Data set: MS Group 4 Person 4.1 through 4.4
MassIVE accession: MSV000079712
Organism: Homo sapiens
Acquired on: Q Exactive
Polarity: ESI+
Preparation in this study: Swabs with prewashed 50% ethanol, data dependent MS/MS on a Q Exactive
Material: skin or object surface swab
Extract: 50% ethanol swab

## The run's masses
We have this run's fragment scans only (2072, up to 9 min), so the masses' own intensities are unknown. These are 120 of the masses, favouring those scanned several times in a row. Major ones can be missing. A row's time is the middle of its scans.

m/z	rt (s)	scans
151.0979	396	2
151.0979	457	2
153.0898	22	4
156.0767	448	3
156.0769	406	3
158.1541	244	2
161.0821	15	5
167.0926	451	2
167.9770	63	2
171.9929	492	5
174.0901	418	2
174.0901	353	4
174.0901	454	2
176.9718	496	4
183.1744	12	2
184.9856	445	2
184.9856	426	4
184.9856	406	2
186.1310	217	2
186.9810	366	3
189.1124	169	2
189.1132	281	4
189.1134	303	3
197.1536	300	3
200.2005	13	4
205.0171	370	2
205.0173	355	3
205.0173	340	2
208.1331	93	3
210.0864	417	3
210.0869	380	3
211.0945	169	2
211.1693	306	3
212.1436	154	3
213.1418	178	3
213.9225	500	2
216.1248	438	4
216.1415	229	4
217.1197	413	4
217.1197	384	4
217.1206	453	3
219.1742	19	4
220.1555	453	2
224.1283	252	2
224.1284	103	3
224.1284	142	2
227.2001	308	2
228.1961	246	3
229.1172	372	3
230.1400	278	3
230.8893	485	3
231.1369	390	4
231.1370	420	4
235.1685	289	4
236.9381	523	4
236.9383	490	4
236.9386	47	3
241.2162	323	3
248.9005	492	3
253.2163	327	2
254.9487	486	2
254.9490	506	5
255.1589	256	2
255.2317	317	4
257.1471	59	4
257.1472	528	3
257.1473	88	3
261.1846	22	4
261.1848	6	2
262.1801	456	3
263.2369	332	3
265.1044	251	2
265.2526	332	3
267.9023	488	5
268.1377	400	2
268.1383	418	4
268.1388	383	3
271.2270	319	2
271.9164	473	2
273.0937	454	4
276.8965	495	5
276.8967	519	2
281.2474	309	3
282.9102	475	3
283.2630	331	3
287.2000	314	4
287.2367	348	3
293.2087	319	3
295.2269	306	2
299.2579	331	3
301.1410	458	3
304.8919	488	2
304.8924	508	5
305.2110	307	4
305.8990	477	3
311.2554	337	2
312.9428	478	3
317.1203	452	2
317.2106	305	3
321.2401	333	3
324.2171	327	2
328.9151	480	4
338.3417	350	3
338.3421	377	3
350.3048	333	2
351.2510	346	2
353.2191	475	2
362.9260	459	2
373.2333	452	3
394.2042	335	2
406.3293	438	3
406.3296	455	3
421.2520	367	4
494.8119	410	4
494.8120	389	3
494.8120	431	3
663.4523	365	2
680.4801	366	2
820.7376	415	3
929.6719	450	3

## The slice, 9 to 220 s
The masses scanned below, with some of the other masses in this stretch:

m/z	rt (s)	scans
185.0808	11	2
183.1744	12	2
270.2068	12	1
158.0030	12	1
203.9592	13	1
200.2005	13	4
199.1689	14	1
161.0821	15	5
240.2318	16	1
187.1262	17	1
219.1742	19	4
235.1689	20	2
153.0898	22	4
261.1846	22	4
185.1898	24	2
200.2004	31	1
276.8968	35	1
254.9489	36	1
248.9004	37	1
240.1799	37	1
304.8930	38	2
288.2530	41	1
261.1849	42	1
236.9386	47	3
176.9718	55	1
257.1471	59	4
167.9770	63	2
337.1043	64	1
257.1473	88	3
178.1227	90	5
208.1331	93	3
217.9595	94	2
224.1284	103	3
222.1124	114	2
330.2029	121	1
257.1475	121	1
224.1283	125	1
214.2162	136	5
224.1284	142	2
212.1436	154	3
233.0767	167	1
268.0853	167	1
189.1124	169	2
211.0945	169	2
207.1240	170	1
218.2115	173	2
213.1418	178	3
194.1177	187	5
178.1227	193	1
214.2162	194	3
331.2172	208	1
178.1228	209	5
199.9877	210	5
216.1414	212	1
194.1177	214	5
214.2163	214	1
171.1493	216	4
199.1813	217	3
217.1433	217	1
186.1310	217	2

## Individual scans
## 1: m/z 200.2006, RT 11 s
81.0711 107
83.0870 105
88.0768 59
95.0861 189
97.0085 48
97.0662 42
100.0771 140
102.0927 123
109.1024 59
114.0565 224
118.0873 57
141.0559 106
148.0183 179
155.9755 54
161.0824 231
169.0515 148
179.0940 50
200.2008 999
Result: Composition C12H26NO+; not identified further. This scan alone may not settle the call.

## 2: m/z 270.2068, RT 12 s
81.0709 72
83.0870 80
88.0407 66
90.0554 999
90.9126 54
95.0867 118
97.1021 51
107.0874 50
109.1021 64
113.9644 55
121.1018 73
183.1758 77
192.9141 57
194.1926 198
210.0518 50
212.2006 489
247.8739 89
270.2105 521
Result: Ranked ion formulas (unconfirmed): C15H28NO3+, score 0.65. The first would be C15H27NO3 as [M+H]+. Under C15H28NO3+: peaks explained: 212.2006 C13H26NO+, 183.1758 C12H23O+, 121.1018 C9H13+, 109.1021 C8H13+, 97.1021 C7H13+, 95.0867 C7H11+, 90.0554 C3H8NO2+, 81.0709 C6H9+. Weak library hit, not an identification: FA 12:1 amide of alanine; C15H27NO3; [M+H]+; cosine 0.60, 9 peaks.

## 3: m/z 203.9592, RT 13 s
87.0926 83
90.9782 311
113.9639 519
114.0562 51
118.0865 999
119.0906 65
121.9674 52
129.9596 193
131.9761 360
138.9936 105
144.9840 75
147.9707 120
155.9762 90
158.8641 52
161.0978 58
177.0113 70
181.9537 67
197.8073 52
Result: Likely inorganic or metal-containing ion. (p = 0.80)

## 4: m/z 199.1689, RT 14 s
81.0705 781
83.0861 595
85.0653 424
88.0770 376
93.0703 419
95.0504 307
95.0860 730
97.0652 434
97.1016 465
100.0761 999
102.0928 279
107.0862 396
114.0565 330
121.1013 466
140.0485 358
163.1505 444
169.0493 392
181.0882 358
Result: Composition C12H23O2+; not identified further. (p = 0.92).
Annotated peaks: m/z 81.0705 C6H9+; m/z 83.0861 C6H11+; m/z 85.0653 C5H9O+; m/z 93.0703 C7H9+; m/z 95.0504 C6H7O+; m/z 95.0860 C7H11+; m/z 97.0652 C6H9O+; m/z 97.1016 C7H13+; m/z 107.0862 C8H11+; m/z 121.1013 C9H13+

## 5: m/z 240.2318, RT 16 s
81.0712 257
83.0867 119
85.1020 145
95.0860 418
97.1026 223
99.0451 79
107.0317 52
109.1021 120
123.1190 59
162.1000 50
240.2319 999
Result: Ion formula probably C15H30NO+. (p = 0.51).
Annotated peaks: m/z 83.0867 C6H11+; m/z 85.1020 C6H13+; m/z 95.0860 C7H11+; m/z 109.1021 C8H13+; m/z 240.2319 C15H30NO+ precursor

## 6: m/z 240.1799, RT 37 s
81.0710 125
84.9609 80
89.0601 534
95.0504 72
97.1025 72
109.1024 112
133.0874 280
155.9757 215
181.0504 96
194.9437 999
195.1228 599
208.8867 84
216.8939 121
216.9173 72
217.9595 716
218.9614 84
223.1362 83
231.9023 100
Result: Likely formula C10H22O5 ([M+NH4]+, ion C10H26NO5+). Much of the strong signal is not assigned to this ion.

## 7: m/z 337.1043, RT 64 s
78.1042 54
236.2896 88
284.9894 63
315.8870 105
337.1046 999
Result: Composition C18H18NaO5+; not identified further. This ion alone may not settle the call.

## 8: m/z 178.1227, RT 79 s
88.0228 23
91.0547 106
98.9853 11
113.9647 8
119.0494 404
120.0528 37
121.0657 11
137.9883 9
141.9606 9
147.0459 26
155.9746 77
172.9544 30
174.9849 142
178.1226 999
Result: Ion formula probably C11H16NO+. (p = 0.87).
Annotated peaks: m/z 91.0547 C7H7+; m/z 119.0494 C8H7O+; m/z 178.1226 C11H16NO+ precursor

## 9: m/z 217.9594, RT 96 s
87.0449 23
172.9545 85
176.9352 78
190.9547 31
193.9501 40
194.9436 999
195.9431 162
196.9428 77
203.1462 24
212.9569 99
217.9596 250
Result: Likely inorganic or metal-containing ion. (p = 0.80)

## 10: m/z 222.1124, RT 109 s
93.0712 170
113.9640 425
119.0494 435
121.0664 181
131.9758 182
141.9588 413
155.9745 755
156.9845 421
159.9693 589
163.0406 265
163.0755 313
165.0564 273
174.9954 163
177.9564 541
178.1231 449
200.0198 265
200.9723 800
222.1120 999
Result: Composition C12H16NO3+; not identified further. This scan alone may not settle the call. Much of the strong signal is not assigned to this ion.

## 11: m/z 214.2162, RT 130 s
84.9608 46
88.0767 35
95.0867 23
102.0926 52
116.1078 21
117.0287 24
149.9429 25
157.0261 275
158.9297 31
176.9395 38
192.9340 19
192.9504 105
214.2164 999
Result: Ion formula probably C13H28NO+. This spectrum alone may not be enough to confirm it.

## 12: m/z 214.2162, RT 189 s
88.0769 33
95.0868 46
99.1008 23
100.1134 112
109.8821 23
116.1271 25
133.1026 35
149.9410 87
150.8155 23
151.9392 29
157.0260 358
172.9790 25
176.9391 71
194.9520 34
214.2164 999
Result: Ion formula probably C13H28NO+. This spectrum alone may not be enough to confirm it.

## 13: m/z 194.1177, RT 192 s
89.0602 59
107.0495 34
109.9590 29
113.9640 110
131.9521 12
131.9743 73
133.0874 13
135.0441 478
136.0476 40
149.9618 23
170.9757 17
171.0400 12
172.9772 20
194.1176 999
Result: Composition C11H16NO2+; not identified further. (p = 0.99).
Annotated peaks: m/z 107.0495 C7H7O+; m/z 135.0441 C8H7O2+; m/z 194.1176 C11H16NO2+ precursor

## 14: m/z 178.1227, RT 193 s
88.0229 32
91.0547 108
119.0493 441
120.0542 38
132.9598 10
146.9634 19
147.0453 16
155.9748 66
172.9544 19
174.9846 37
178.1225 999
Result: Composition C11H16NO+; not identified further. (p = 1.00).
Annotated peaks: m/z 91.0547 C7H7+; m/z 119.0493 C8H7O+; m/z 178.1225 C11H16NO+ precursor

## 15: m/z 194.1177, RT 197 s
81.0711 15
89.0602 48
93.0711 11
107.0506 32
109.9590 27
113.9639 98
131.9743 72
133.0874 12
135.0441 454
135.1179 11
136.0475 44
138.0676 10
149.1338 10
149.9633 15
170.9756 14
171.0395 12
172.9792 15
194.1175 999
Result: Composition C11H16NO2+; not identified further. (p = 0.99).
Annotated peaks: m/z 135.0441 C8H7O2+; m/z 194.1175 C11H16NO2+ precursor

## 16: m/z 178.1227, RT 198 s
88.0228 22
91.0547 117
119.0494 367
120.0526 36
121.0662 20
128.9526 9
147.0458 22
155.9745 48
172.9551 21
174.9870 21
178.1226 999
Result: Composition C11H16NO+; not identified further. (p = 1.00).
Annotated peaks: m/z 91.0547 C7H7+; m/z 119.0494 C8H7O+; m/z 121.0662 C8H9O+; m/z 178.1226 C11H16NO+ precursor

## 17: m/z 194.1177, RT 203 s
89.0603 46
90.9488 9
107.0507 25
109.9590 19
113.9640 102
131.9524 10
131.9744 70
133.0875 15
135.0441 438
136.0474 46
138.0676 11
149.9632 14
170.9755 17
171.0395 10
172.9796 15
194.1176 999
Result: Composition C11H16NO2+; not identified further. (p = 0.99).
Annotated peaks: m/z 135.0441 C8H7O2+; m/z 194.1176 C11H16NO2+ precursor

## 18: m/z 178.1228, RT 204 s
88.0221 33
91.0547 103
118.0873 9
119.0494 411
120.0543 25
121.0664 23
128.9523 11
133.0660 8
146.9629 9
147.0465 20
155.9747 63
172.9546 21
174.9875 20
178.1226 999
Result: Composition C11H16NO+; not identified further. (p = 1.00).
Annotated peaks: m/z 91.0547 C7H7+; m/z 119.0494 C8H7O+; m/z 178.1226 C11H16NO+ precursor

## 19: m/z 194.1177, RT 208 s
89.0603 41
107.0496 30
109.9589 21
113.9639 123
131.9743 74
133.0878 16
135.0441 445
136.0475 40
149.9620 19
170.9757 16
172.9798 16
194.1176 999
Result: Composition C11H16NO2+; not identified further. (p = 0.99).
Annotated peaks: m/z 107.0496 C7H7O+; m/z 135.0441 C8H7O2+; m/z 194.1176 C11H16NO2+ precursor

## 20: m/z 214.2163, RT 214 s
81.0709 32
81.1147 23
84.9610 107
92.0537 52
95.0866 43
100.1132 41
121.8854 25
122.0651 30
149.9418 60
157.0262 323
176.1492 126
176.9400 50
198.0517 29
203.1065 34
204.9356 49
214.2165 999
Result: Ion formula probably C13H28NO+. This spectrum alone may not be enough to confirm it.

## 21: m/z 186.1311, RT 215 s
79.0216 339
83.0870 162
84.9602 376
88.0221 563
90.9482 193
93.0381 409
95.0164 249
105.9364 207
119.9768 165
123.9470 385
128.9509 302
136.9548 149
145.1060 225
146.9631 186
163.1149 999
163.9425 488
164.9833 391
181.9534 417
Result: Ion formula probably C10H20NS+. Much of the strong signal is not assigned to this ion.

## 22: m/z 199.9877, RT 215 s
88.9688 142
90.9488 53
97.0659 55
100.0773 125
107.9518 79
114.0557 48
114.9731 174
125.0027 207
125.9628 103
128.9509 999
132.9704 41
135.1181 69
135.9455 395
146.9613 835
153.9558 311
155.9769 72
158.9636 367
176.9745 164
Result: Likely inorganic or metal-containing ion. (p = 0.80)

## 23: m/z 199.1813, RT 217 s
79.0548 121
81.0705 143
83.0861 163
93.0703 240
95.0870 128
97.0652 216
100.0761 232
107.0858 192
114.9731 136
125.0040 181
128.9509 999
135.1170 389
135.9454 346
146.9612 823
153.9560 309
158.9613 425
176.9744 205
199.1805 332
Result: Ion formula probably C11H23N2O+. This spectrum alone may not be enough to confirm it. Much of the strong signal is not assigned to this ion.

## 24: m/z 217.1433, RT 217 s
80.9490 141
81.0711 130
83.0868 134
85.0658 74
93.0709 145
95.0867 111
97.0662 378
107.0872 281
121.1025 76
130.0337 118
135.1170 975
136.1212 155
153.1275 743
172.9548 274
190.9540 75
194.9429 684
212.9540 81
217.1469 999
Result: [M+H]+ of C11H20O4, probably Undecanedioic acid, O=C(O)CCCCCCCCCC(=O)O.

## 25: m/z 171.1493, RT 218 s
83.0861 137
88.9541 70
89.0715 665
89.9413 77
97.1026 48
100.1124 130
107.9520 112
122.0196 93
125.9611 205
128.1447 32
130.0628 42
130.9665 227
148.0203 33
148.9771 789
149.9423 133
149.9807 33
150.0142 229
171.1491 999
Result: Composition C9H19N2O+; not identified further. This scan alone may not settle the call.

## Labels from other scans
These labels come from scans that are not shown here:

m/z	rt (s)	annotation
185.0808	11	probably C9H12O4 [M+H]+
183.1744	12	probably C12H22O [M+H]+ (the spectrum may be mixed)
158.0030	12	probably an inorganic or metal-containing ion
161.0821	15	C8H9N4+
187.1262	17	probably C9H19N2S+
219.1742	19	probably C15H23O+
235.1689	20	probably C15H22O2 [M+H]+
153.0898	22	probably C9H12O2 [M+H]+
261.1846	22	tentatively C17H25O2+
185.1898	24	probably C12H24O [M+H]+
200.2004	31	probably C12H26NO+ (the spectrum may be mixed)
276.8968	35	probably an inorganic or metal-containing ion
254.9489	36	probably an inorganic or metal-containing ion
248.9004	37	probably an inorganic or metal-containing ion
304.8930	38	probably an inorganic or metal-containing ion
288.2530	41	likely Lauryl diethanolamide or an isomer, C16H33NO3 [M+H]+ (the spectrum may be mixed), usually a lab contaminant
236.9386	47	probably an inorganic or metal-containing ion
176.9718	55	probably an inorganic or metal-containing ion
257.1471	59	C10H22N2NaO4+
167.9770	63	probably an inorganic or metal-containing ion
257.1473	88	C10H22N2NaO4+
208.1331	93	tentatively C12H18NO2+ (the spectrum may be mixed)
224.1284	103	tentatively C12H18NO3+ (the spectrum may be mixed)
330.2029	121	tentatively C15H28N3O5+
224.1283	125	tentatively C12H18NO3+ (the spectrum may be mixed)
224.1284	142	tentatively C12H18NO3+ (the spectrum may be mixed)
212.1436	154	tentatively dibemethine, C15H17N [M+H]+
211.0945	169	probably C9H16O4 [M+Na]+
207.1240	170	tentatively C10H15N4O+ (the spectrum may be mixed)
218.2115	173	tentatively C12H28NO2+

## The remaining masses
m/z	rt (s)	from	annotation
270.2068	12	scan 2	unassigned
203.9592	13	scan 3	probably an inorganic or metal-containing ion
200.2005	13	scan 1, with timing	probably [M+NH4]+ of the molecule that gives 183.1744 (C12H22O)
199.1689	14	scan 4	C12H23O2+
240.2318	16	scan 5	tentatively C15H30NO+
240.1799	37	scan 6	probably C10H22O5 [M+NH4]+ (the spectrum may be mixed)
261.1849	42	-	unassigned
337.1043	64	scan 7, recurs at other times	probably C18H18NaO5+ (perhaps background, or a peak's tail)
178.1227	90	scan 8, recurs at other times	tentatively C11H16NO+ (perhaps background, or a peak's tail)
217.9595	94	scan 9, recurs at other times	probably an inorganic or metal-containing ion (perhaps background, or a peak's tail)
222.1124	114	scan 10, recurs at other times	probably C12H16NO3+ (the spectrum may be mixed) (perhaps background, or a peak's tail)
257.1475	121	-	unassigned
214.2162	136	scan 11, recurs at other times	tentatively C13H28NO+ (perhaps background, or a peak's tail)
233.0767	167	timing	probably [M+2Na-H]+ of the molecule that gives 211.0945 (C9H16O4)
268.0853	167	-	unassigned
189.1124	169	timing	probably [M+H]+ of the molecule that gives 211.0945 (C9H16O4)
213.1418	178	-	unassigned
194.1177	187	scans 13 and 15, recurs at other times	C11H16NO2+ (perhaps background, or a peak's tail)
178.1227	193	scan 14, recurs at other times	C11H16NO+ (perhaps background, or a peak's tail)
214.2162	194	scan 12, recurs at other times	tentatively C13H28NO+ (perhaps background, or a peak's tail)
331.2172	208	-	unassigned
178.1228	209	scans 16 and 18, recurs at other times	C11H16NO+ (perhaps background, or a peak's tail)
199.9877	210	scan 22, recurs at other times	probably an inorganic or metal-containing ion (perhaps background, or a peak's tail)
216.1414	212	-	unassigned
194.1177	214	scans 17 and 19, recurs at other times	C11H16NO2+ (perhaps background, or a peak's tail)
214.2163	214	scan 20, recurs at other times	tentatively C13H28NO+ (perhaps background, or a peak's tail)
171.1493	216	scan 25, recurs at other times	probably C9H19N2O+ (perhaps background, or a peak's tail)
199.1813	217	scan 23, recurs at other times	tentatively C11H23N2O+ (the spectrum may be mixed) (perhaps background, or a peak's tail)
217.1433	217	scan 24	likely Undecanedioic acid, C11H20O4 [M+H]+
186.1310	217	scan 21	tentatively C10H20NS+ (the spectrum may be mixed)

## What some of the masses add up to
- At 12 s, 2 masses probably come from one molecule, C12H22O: 183.1744 [M+H]+ and 200.2005 [M+NH4]+.
- At 169 s, 3 masses probably come from one molecule, C9H16O4: 211.0945 [M+Na]+, 189.1124 [M+H]+ and 233.0767 [M+2Na-H]+.